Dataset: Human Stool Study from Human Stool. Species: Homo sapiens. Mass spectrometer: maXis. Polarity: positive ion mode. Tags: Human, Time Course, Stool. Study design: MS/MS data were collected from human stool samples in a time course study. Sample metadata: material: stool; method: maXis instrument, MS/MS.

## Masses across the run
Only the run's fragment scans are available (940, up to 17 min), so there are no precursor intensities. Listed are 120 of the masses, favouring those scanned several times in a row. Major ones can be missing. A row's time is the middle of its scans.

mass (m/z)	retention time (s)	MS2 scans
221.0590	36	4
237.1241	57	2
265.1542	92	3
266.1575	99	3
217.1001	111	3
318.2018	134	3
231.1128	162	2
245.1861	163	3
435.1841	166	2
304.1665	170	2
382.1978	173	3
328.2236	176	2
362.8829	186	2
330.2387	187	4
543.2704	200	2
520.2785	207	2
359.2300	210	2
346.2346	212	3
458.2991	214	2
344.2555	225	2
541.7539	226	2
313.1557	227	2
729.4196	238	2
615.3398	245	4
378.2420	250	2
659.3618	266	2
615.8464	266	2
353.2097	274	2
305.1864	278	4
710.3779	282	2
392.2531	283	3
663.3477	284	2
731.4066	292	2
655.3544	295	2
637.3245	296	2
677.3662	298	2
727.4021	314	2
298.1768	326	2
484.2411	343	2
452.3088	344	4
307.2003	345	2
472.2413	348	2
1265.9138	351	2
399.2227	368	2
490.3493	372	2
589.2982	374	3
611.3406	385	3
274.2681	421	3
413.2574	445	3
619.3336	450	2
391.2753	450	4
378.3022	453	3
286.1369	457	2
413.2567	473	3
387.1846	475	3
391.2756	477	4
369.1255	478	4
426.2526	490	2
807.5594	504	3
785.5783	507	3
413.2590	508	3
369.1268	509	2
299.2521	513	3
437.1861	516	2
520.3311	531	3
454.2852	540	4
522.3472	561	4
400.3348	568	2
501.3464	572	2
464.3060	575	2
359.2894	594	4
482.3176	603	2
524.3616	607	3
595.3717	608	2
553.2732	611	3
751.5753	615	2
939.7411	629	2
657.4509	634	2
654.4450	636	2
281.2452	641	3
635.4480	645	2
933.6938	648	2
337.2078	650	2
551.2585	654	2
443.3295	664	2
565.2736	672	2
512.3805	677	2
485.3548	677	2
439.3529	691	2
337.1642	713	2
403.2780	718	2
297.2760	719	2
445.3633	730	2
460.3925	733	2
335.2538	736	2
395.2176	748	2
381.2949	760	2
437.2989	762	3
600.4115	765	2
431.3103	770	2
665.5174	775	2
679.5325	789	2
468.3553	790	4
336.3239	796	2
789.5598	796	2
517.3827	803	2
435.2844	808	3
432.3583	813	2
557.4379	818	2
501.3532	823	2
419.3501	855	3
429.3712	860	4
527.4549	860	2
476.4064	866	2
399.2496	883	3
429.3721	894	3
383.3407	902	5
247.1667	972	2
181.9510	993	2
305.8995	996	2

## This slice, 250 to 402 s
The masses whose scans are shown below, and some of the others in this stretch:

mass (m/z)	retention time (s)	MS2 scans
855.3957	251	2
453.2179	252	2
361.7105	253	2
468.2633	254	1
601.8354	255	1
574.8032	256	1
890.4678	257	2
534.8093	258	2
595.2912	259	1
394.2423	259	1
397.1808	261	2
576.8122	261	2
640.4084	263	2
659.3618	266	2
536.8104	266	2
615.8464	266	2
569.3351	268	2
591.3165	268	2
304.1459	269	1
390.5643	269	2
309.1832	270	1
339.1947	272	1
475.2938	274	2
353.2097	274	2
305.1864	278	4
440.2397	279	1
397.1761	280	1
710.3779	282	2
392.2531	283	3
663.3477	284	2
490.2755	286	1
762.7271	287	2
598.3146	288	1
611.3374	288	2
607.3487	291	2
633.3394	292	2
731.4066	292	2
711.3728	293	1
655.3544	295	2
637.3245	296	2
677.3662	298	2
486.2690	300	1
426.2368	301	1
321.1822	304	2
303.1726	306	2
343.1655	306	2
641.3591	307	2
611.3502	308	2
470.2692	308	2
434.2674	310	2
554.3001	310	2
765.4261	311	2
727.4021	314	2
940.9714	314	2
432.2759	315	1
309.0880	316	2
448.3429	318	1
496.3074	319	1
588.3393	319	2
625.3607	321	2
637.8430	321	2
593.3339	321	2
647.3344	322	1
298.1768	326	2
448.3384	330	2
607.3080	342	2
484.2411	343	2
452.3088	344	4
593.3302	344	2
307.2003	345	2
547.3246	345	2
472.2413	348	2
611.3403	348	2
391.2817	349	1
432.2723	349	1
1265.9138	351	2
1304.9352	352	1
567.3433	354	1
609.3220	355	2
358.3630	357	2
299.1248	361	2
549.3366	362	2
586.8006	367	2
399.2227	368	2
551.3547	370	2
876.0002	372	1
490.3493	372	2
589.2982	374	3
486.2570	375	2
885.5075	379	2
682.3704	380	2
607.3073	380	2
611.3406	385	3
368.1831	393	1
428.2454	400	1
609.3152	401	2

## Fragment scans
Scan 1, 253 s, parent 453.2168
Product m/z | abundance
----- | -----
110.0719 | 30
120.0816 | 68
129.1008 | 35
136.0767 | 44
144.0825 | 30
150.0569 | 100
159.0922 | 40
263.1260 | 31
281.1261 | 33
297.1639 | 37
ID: Tentative composition C24H29N4O5+. This scan alone may not settle the call.
Peak assignments:
  263.1260: C15H19O4+
  159.0922: C10H11N2+
  150.0569: C8H8NO2+
  144.0825: C10H10N+
  136.0767: C8H10NO+
  129.1008: C6H13N2O+
  120.0816: C8H10N+
  110.0719: C5H8N3+

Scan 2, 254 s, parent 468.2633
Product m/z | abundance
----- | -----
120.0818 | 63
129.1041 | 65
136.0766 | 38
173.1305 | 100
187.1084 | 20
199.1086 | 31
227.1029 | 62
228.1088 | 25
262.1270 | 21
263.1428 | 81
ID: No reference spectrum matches. Formula: undetermined. By mass alone: 129.1041 C6H13N2O+.

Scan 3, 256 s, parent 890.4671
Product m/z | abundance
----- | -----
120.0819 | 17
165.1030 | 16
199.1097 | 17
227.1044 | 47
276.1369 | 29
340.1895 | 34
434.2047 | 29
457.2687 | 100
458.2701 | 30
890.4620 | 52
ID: Likely formula C41H63N9O13 ([M+H]+, ion C41H64N9O13+). Likely class: Carboxylic acids and derivatives.
Peak assignments:
  890.4620: C41H64N9O13+ precursor
  165.1030: C9H13N2O+
  120.0819: C8H10N+

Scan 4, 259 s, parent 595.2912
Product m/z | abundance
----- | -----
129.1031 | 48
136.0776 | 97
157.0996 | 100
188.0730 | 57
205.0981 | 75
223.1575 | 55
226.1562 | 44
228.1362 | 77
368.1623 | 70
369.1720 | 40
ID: Likely formula C30H38N6O7 ([M+H]+, ion C30H39N6O7+). Likely class: Polypeptides. This scan alone may not settle the call.
Peak assignments:
  226.1562: C11H20N3O2+
  205.0981: C11H13N2O2+
  157.0996: C12H13+
  136.0776: C8H10NO+
  129.1031: C6H13N2O+

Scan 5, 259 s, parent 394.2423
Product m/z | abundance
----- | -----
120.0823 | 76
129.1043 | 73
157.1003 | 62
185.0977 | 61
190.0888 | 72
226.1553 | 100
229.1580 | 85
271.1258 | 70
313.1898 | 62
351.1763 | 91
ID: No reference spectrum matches. Formula: undetermined.

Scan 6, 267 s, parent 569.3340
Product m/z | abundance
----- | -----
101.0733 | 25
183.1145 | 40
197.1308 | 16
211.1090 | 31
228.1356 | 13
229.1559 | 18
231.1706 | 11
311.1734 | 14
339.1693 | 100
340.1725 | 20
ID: Likely formula C26H44N6O8 ([M+H]+, ion C26H45N6O8+). This scan alone may not settle the call.
Ranked candidates for C26H44N6O8 [M+H]+:
  CCC(C)C(NC(=O)C(CCC(N)=O)NC(=O)C(NC(=O)C1CCC(=O)N1)C(C)C)C(=O)NC(C(=O)O)C(C)C (in silico), p=7%
  CC(C)CC(NC(=O)C(CCC(N)=O)NC(=O)C(NC(=O)C1CCC(=O)N1)C(C)C)C(=O)NC(C(=O)O)C(C)C (in silico), p=3%
  other, p=90%
Peak assignments:
  339.1693: C15H23N4O5+
  231.1706: C11H23N2O3+
  229.1559: C11H21N2O3+
  228.1356: C10H18N3O3+
  211.1090: C10H15N2O3+
  183.1145: C9H15N2O2+

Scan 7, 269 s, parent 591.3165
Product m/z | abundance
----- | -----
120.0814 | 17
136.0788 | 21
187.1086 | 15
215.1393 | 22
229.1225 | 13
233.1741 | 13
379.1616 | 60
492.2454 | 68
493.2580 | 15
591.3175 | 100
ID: Elutes with scan 6, and together they fit one molecule, C26H44N6O8, as [M+H]+ there and [M+Na]+ here. The ion is then C26H44N6NaO8+.
Peak assignments:
  591.3175: C26H44N6NaO8+ precursor
  120.0814: C8H10N+

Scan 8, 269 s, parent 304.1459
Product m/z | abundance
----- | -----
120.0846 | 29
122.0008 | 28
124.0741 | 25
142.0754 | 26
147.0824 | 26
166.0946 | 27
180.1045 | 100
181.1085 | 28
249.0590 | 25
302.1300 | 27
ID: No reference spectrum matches. Formula: undetermined.

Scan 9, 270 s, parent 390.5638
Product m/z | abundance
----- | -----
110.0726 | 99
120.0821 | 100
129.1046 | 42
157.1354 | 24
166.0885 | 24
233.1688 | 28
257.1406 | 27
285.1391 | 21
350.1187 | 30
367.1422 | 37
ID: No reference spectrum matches. Formula: undetermined. By mass alone: 157.1354 C8H17N2O+.

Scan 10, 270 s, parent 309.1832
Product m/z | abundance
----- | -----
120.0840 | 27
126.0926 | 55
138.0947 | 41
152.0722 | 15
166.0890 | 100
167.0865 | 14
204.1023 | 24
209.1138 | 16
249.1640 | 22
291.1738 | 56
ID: Tentative composition C16H25N2O4+. This scan alone may not settle the call. Much of the strong signal is not assigned to this ion.

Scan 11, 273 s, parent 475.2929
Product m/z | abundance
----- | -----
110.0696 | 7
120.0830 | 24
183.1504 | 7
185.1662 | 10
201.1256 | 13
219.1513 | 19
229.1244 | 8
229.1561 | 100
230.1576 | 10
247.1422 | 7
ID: Likely formula C25H38N4O5 ([M+H]+, ion C25H39N4O5+). This scan alone may not settle the call.
Ranked candidates for C25H38N4O5 [M+H]+:
  CCC(C)C(NC(=O)C1CCCN1C(=O)C(Cc1ccccc1)NC(=O)C(N)C(C)C)C(=O)O (in silico), p=11%
  CC(C)CC(NC(=O)C1CCCN1C(=O)C(Cc1ccccc1)NC(=O)C(N)C(C)C)C(=O)O (in silico), p=4%
  other, p=85%
Peak assignments:
  229.1244: C15H17O2+
  219.1513: C13H19N2O+
  185.1662: C10H21N2O+
  183.1504: C10H19N2O+
  110.0696: C5H8N3+

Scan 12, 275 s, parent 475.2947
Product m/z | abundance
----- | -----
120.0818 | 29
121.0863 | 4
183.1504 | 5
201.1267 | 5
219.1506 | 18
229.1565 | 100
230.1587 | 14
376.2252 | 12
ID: Likely formula C25H38N4O5 ([M+H]+, ion C25H39N4O5+).
Ranked candidates for C25H38N4O5 [M+H]+:
  CCC(C)C(NC(=O)C1CCCN1C(=O)C(Cc1ccccc1)NC(=O)C(N)C(C)C)C(=O)O (in silico), p=12%
  CC(C)CC(NC(=O)C1CCCN1C(=O)C(Cc1ccccc1)NC(=O)C(N)C(C)C)C(=O)O (in silico), p=5%
  other, p=83%
Peak assignments:
  376.2252: C20H30N3O4+
  219.1506: C13H19N2O+
  201.1267: C14H17O+
  183.1504: C10H19N2O+
  120.0818: C8H10N+

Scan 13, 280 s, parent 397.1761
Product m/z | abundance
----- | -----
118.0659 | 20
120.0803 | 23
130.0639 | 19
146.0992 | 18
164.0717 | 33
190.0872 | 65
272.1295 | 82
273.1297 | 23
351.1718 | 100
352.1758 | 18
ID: Likely Benazeprilat, O=C(O)CN1C(=O)C(NC(CCc2ccccc2)C(=O)O)CCc2ccccc21 or a close isomer (C22H24N2O5, [M+H]+). Likely class: Carboxylic acids and derivatives.
Peak assignments:
  351.1718: C21H23N2O3+
  273.1297: C20H17O+
  272.1295: C16H18NO3+
  190.0872: C11H12NO2+
  164.0717: C9H10NO2+
  130.0639: C9H8N+
  120.0803: C8H10N+
  118.0659: C8H8N+

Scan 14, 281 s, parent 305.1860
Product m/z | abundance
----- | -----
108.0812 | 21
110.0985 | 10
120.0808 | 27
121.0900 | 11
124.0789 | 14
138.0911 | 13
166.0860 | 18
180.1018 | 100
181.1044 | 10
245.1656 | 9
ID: The ion is C17H25N2O3+.
Peak assignments:
  245.1656: C15H21N2O+
  180.1018: C10H14NO2+
  166.0860: C9H12NO2+
  138.0911: C8H12NO+
  120.0808: C8H10N+
  108.0812: C7H10N+

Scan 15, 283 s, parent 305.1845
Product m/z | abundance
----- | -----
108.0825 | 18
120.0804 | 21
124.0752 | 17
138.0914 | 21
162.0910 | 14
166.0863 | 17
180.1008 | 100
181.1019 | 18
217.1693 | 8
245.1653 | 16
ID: The ion is C17H25N2O3+. This scan alone may not settle the call.
Peak assignments:
  245.1653: C15H21N2O+
  217.1693: C14H21N2+
  180.1008: C10H14NO2+
  166.0863: C9H12NO2+
  162.0910: C10H12NO+
  138.0914: C8H12NO+
  124.0752: C7H10NO+
  120.0804: C8H10N+
  108.0825: C7H10N+

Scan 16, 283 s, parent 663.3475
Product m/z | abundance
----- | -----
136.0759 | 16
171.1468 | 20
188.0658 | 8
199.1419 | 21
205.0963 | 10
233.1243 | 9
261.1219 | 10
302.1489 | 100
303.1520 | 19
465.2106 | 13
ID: Likely Tynorphin, CC(C)C(N)C(=O)NC(C(=O)NC(Cc1ccc(O)cc1)C(=O)N1CCCC1C(=O)NC(Cc1c[nH]c2ccccc12)C(=O)O)C(C)C or a close isomer (C35H46N6O7, [M+H]+). Likely class: Polypeptides.
Peak assignments:
  233.1243: C8H17N4O4+
  205.0963: C11H13N2O2+
  188.0658: C6H10N3O4+
  136.0759: C8H10NO+

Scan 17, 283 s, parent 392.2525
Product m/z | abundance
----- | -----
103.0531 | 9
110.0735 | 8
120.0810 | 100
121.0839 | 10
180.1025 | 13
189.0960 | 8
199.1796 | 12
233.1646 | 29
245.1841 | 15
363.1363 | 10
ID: [M+H]+ of C21H33N3O4; a weak lead is Phe-Ile-Ile, CCC(C)C(NC(=O)C(NC(=O)C(N)Cc1ccccc1)C(C)CC)C(=O)O or something close to it.
Ranked candidates for C21H33N3O4 [M+H]+:
  Phe-Ile-Ile, CCC(C)C(NC(=O)C(NC(=O)C(N)Cc1ccccc1)C(C)CC)C(=O)O, p=21%
  Phe-Leu-Ile, CCC(C)C(NC(=O)C(CC(C)C)NC(=O)C(N)Cc1ccccc1)C(=O)O, p=19%
  Leu-Phe-Leu, CC(C)CC(N)C(=O)NC(Cc1ccccc1)C(=O)NC(CC(C)C)C(=O)O, p=5%
  Phe-Leu-Leu, CC(C)CC(NC(=O)C(CC(C)C)NC(=O)C(N)Cc1ccccc1)C(=O)O, p=5%
  Phe-Ile-Leu, CCC(C)C(NC(=O)C(N)Cc1ccccc1)C(=O)NC(CC(C)C)C(=O)O, p=4%
  other, p=46%
Peak assignments:
  245.1841: C12H25N2O3+
  233.1646: C14H21N2O+
  199.1796: C11H23N2O+
  180.1025: C10H14NO2+
  120.0810: C8H10N+
  103.0531: C8H7+

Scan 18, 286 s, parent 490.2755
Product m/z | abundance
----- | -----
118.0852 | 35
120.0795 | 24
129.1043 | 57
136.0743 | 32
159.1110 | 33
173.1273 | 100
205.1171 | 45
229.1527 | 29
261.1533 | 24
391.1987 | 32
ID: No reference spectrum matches. Formula: undetermined. By mass alone: 118.0852 C5H12NO2+.

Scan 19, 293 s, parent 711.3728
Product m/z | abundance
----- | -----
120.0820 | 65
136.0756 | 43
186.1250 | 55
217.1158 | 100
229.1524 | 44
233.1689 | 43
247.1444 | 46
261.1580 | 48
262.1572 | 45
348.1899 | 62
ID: Likely formula C36H50N6O9 ([M+H]+, ion C36H51N6O9+). Likely class: Polypeptides. This scan alone may not settle the call.
Peak assignments:
  247.1444: C14H19N2O2+
  229.1524: C11H21N2O3+
  136.0756: C8H10NO+
  120.0820: C8H10N+

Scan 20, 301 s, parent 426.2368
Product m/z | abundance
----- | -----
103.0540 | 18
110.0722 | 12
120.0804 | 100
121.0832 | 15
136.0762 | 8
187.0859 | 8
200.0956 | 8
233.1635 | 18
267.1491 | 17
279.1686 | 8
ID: [M+H]+ of C24H31N3O4; a weak lead is Phe-Phe-Ile, CCC(C)C(NC(=O)C(Cc1ccccc1)NC(=O)C(N)Cc1ccccc1)C(=O)O or something close to it.
Ranked candidates for C24H31N3O4 [M+H]+:
  Phe-Phe-Ile, CCC(C)C(NC(=O)C(Cc1ccccc1)NC(=O)C(N)Cc1ccccc1)C(=O)O, p=23%
  Phe-Phe-Leu, CC(C)CC(NC(=O)C(Cc1ccccc1)NC(=O)C(N)Cc1ccccc1)C(=O)O, p=17%
  Phe-Leu-Phe, CC(C)CC(NC(=O)C(N)Cc1ccccc1)C(=O)NC(Cc1ccccc1)C(=O)O, p=10%
  Phe-Ile-Phe, CCC(C)C(NC(=O)C(N)Cc1ccccc1)C(=O)NC(Cc1ccccc1)C(=O)O, p=4%
  other, p=46%
Peak assignments:
  279.1686: C15H23N2O3+
  267.1491: C17H19N2O+
  233.1635: C14H21N2O+
  187.0859: C11H11N2O+
  136.0762: C8H10NO+
  120.0804: C8H10N+
  110.0722: C5H8N3+
  103.0540: C8H7+

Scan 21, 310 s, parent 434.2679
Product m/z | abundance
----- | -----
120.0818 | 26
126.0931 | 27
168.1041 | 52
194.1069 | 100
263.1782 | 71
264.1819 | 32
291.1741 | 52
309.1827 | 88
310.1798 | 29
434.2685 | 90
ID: The ion is C23H36N3O5+.
Peak assignments:
  434.2685: C23H36N3O5+ precursor
  291.1741: C21H23O+
  126.0931: C7H12NO+
  120.0818: C8H10N+

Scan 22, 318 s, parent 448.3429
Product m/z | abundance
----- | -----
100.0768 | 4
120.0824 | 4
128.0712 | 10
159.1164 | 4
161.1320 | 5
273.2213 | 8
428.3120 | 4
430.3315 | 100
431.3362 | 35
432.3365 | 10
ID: The ion is C27H46NO4+. Likely class: Steroids and steroid derivatives.
Peak assignments:
  430.3315: C27H44NO3+
  273.2213: C19H29O+
  161.1320: C12H17+
  159.1164: C12H15+
  128.0712: C6H10NO2+
  120.0824: C8H10N+
  100.0768: C5H10NO+

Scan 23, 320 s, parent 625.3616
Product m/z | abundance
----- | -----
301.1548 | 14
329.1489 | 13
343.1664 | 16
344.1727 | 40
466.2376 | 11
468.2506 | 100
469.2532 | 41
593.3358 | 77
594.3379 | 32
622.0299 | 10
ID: Likely formula C34H48N4O7 ([M+H]+, ion C34H49N4O7+). Likely class: Tetrapyrroles and derivatives.
Peak assignments:
  593.3358: C33H45N4O6+
  301.1548: C17H21N2O3+

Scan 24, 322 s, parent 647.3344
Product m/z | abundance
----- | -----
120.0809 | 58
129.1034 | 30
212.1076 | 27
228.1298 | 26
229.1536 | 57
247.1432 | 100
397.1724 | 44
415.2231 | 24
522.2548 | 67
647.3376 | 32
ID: Likely formula C34H48N4O7 ([M+Na]+, ion C34H48N4NaO7+). Another ion of the same compound would help confirm this.
Peak assignments:
  647.3376: C34H48N4NaO7+ precursor
  228.1298: C8H19N3NaO3+
  212.1076: C14H14NO+
  129.1034: C6H13N2O+
  120.0809: C8H10N+

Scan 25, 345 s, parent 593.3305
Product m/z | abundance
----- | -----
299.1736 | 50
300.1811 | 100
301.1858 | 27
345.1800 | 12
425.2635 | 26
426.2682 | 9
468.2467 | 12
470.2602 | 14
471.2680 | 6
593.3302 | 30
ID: Likely formula C33H44N4O6 ([M+H]+, ion C33H45N4O6+). Likely class: Tetrapyrroles and derivatives.
Ranked candidates for C33H44N4O6 [M+H]+:
  Urobilinogen, CCC1=C(C)C(Cc2[nH]c(Cc3[nH]c(CC4NC(=O)C(C)=C4CC)c(C)c3CCC(=O)O)c(CCC(=O)O)c2C)NC1=O, p=49%
  CCC=C(C)C(Cc1[nH]c(C=C2N=C(CC3NC(=O)C(C)=C3CC)C(C)=C2CCC(=O)O)c(CCC(=O)O)c1C)NC=O, p=4%
  other, p=47%
Peak assignments:
  593.3302: C33H45N4O6+ precursor
  471.2680: C30H35N2O3+
  470.2602: C26H36N3O5+
  468.2467: C26H34N3O5+
  300.1811: C15H26NO5+

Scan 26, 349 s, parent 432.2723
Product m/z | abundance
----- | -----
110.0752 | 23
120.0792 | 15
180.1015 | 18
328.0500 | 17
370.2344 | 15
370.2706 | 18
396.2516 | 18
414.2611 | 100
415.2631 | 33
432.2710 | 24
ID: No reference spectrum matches. Formula candidates: C20H38N3O7+ 0.21. Neutral losses: H2O to 414.2611, 2 H2O to 396.2516.

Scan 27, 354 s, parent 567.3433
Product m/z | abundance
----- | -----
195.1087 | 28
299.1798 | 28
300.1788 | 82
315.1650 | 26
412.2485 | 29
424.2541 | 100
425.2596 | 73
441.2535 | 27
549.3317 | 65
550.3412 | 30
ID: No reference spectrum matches. Formula candidates: C33H47N2O6+ 0.62. The first would be C33H46N2O6 as [M+H]+. Assuming C33H47N2O6+: fragments: 549.3317 C33H45N2O5+, 412.2485 C25H34NO4+, 300.1788 C15H26NO5+, 299.1798 C23H23+. Neutral losses: H2O to 549.3317.

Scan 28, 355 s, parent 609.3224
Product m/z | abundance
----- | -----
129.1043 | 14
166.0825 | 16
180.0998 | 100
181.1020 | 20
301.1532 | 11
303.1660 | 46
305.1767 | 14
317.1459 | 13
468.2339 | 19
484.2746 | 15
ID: Likely formula C33H44N4O7 ([M+H]+, ion C33H45N4O7+). This scan alone may not settle the call.
Ranked candidates for C33H44N4O7 [M+H]+:
  CCC1=C(C)C(Cc2[nH]c(Cc3[nH]c(CC4NC(=O)C(C)=C4CCO)c(C)c3CCC(=O)O)c(CCC(=O)O)c2C)NC1=O, p=19%
  CC=C1C(=O)NC(Cc2[nH]c(Cc3[nH]c(=CC4NC(=O)C(C)C4CC)c(=CO)c3CCC(=O)O)c(CCC(=O)O)c2C)C1C, p=3%
  CCC1C(=O)NC(Cc2[nH]c(Cc3[nH]c(C=C4NC(=O)C(C)C4CC)c(C)c3CCC(=O)O)c(CCC(=O)O)c2C)C1=CO, p=3%
  other, p=75%
Peak assignments:
  484.2746: C28H38NO6+
  468.2339: C27H34NO6+
  303.1660: C12H23N4O5+
  166.0825: C4H12N3O4+

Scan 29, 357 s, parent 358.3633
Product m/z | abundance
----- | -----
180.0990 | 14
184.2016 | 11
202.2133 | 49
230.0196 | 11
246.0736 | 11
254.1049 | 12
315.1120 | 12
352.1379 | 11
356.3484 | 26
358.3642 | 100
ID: Tentative composition C22H48NO2+. This scan alone may not settle the call. Much of the strong signal is not assigned to this ion.

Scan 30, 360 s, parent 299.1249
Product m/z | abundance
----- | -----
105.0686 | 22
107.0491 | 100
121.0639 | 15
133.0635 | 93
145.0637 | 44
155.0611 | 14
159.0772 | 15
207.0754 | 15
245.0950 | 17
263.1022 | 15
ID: Level 3: C18H18O4 | [M+H]+ | Enterolactone or isomer | O=C1OCC(Cc2cccc(O)c2)C1Cc1cccc(O)c1. (Lignans, neolignans and related compounds / Furanoid lignans).
Peak assignments:
  245.0950: C18H13O+
  145.0637: C10H9O+
  133.0635: C9H9O+
  121.0639: C8H9O+
  107.0491: C7H7O+
  105.0686: C8H9+

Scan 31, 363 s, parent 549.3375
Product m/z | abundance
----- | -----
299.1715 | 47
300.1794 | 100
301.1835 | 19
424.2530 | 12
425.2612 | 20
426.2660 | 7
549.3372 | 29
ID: Tentative composition C32H45N4O4+. This scan alone may not settle the call.
Peak assignments:
  549.3372: C32H45N4O4+ precursor
  425.2612: C29H33N2O+
  299.1715: C13H23N4O4+

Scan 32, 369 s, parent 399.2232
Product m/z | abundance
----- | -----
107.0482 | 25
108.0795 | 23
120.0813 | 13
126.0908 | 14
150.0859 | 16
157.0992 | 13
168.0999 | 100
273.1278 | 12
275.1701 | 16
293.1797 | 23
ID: Tentative composition C23H31N2O4+. This scan alone may not settle the call. Much of the strong signal is not assigned to this ion.

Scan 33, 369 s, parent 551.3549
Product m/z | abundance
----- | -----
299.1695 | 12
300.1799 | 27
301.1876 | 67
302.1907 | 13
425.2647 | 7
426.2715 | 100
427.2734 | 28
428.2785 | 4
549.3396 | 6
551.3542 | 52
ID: Tentative composition C32H47N4O4+.
Peak assignments:
  551.3542: C32H47N4O4+ precursor
  426.2715: C25H36N3O3+
  425.2647: C27H37O4+
  299.1695: C13H23N4O4+

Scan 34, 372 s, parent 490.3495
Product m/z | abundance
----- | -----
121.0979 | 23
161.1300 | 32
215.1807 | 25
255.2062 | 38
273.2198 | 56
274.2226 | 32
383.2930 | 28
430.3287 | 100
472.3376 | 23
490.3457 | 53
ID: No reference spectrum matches. Formula: undetermined. Neutral losses: H2O to 472.3376, C2H4O2 to 430.3287.

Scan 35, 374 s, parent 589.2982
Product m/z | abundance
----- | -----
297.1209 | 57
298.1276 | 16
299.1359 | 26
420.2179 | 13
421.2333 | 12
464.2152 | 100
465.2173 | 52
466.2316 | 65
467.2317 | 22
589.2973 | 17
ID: Likely formula C33H40N4O6 ([M+H]+, ion C33H41N4O6+). Likely class: Tetrapyrroles and derivatives.
Ranked candidates for C33H40N4O6 [M+H]+:
  CCC1=C(C)C(C=c2[nH]c(=Cc3[nH]c(CC4NC(=O)C(C)=C4CC)c(C)c3CCC(=O)O)c(CCC(=O)O)c2C)=NC1=O, p=44%
  other, p=56%
Peak assignments:
  589.2973: C33H41N4O6+ precursor
  466.2316: C26H32N3O5+
  464.2152: C26H30N3O5+
  298.1276: C14H20NO6+

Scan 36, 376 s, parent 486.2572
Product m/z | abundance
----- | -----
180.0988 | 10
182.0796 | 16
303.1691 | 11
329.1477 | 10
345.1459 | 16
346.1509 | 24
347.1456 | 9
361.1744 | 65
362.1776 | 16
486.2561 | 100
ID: Likely formula C26H35N3O6 ([M+H]+, ion C26H36N3O6+).
Peak assignments:
  486.2561: C26H36N3O6+ precursor
  361.1744: C19H25N2O5+
  347.1456: C19H23O6+
  329.1477: C18H21N2O4+
  303.1691: C17H23N2O3+
  182.0796: C9H12NO3+
  180.0988: C5H14N3O4+

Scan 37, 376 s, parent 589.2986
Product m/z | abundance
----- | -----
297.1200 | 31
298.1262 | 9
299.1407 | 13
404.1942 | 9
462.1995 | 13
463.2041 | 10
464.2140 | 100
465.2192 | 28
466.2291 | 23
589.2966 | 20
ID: Likely formula C33H40N4O6 ([M+H]+, ion C33H41N4O6+). Likely class: Tetrapyrroles and derivatives.
Ranked candidates for C33H40N4O6 [M+H]+:
  CCC1=C(C)C(C=c2[nH]c(=Cc3[nH]c(CC4NC(=O)C(C)=C4CC)c(C)c3CCC(=O)O)c(CCC(=O)O)c2C)=NC1=O, p=44%
  other, p=56%
Peak assignments:
  589.2966: C33H41N4O6+ precursor
  466.2291: C26H32N3O5+
  464.2140: C26H30N3O5+
  463.2041: C30H27N2O3+
  462.1995: C26H28N3O5+

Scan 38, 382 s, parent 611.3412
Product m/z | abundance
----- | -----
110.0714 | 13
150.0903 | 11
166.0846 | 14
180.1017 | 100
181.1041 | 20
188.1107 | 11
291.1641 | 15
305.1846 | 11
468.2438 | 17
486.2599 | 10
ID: Likely formula C33H46N4O7 ([M+H]+, ion C33H47N4O7+). Likely class: Tetrapyrroles and derivatives. This scan alone may not settle the call.
Peak assignments:
  291.1641: C11H23N4O5+
  180.1017: C10H14NO2+
  150.0903: C9H12NO+
  110.0714: C5H8N3+

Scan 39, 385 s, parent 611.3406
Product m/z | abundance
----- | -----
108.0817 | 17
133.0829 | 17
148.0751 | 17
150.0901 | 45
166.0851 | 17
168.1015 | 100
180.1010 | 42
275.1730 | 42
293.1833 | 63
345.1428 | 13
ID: Likely formula C33H46N4O7 ([M+H]+, ion C33H47N4O7+). Likely class: Tetrapyrroles and derivatives. This scan alone may not settle the call.
Peak assignments:
  180.1010: C10H14NO2+
  168.1015: C9H14NO2+
  148.0751: C9H10NO+
  108.0817: C7H10N+

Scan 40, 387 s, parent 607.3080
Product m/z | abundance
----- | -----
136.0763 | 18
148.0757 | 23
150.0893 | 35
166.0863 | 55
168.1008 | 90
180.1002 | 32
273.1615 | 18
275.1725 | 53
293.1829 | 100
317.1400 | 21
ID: Tentative composition C33H43N4O7+.
Peak assignments:
  166.0863: C9H12NO2+
  148.0757: C9H10NO+
  136.0763: C8H10NO+

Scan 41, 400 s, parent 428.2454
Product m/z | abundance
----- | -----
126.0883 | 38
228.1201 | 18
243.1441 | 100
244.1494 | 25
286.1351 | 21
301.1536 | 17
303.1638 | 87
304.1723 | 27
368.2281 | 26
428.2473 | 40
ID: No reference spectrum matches. Formula: undetermined. Neutral losses: C2H4O2 to 368.2281.

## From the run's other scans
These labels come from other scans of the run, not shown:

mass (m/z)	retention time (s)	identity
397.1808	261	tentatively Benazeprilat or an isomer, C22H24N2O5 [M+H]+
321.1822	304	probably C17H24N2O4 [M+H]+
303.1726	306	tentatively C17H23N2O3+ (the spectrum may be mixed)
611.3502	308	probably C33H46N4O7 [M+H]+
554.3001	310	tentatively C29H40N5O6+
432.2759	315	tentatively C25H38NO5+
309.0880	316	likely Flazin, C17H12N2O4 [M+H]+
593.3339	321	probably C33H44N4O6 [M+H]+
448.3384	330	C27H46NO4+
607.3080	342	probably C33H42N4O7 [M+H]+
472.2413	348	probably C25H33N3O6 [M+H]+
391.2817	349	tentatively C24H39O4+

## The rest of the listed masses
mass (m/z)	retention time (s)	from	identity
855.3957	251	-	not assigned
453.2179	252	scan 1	tentatively C24H29N4O5+
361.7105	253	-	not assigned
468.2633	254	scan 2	not assigned
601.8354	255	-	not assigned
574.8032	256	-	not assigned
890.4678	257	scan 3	probably C41H63N9O13 [M+H]+
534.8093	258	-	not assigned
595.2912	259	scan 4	probably C30H38N6O7 [M+H]+
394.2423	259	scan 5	not assigned
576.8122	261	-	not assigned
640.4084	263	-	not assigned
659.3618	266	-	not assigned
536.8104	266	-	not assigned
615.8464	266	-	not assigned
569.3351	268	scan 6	probably C26H44N6O8 [M+H]+
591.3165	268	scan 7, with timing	probably [M+Na]+ of the molecule that gives 569.3351 (C26H44N6O8)
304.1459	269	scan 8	not assigned
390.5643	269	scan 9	not assigned
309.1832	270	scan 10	tentatively C16H25N2O4+ (the spectrum may be mixed)
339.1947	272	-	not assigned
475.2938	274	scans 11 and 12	probably C25H38N4O5 [M+H]+
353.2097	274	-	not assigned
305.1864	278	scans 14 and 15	C17H25N2O3+
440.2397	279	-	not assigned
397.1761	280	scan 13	likely Benazeprilat or an isomer, C22H24N2O5 [M+H]+
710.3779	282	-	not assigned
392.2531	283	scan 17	tentatively Phe-Ile-Ile or an isomer, C21H33N3O4 [M+H]+
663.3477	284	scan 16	likely Tynorphin or an isomer, C35H46N6O7 [M+H]+
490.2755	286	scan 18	not assigned
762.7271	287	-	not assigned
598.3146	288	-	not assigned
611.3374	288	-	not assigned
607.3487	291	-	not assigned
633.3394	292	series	likely an ethoxylated polymer, in a series 44.026 Da apart in neutral mass
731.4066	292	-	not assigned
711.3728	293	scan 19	probably C36H50N6O9 [M+H]+
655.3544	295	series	likely an ethoxylated polymer, in a series 44.026 Da apart in neutral mass
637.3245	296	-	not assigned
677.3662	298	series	likely an ethoxylated polymer, in a series 44.026 Da apart in neutral mass
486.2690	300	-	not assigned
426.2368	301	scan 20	tentatively Phe-Phe-Ile or an isomer, C24H31N3O4 [M+H]+
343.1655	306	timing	probably [M+Na]+ of the molecule that gives 321.1822 (C17H24N2O4)
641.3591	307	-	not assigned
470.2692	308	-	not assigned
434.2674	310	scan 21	C23H36N3O5+
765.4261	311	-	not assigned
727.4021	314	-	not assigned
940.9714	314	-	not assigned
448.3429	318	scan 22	C27H46NO4+
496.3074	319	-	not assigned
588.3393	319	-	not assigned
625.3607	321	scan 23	probably C34H48N4O7 [M+H]+
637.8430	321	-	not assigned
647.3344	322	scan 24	probably C34H48N4O7 [M+Na]+
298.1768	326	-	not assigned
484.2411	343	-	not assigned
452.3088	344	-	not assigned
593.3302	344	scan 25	probably C33H44N4O6 [M+H]+
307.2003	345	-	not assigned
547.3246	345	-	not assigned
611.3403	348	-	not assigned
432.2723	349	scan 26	not assigned
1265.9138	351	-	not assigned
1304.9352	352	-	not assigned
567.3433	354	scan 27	not assigned
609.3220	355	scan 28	probably C33H44N4O7 [M+H]+
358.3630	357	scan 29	tentatively C22H48NO2+ (the spectrum may be mixed)
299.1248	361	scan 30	tentatively Enterolactone or an isomer, C18H18O4 [M+H]+
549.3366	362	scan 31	tentatively C32H45N4O4+
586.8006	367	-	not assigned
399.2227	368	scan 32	tentatively C23H31N2O4+ (the spectrum may be mixed)
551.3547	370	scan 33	tentatively C32H47N4O4+
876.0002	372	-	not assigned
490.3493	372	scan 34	not assigned
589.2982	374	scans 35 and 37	probably C33H40N4O6 [M+H]+
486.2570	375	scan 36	probably C26H35N3O6 [M+H]+
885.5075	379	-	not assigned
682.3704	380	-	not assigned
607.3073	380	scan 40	tentatively C33H43N4O7+
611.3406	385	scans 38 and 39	probably C33H46N4O7 [M+H]+
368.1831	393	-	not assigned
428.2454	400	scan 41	not assigned
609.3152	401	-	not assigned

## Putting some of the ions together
- At 268 s, 2 masses probably come from one molecule, C26H44N6O8: 569.3351 [M+H]+ and 591.3165 [M+Na]+.
- At 304 s, 2 masses probably come from one molecule, C17H24N2O4: 321.1822 [M+H]+ and 343.1655 [M+Na]+.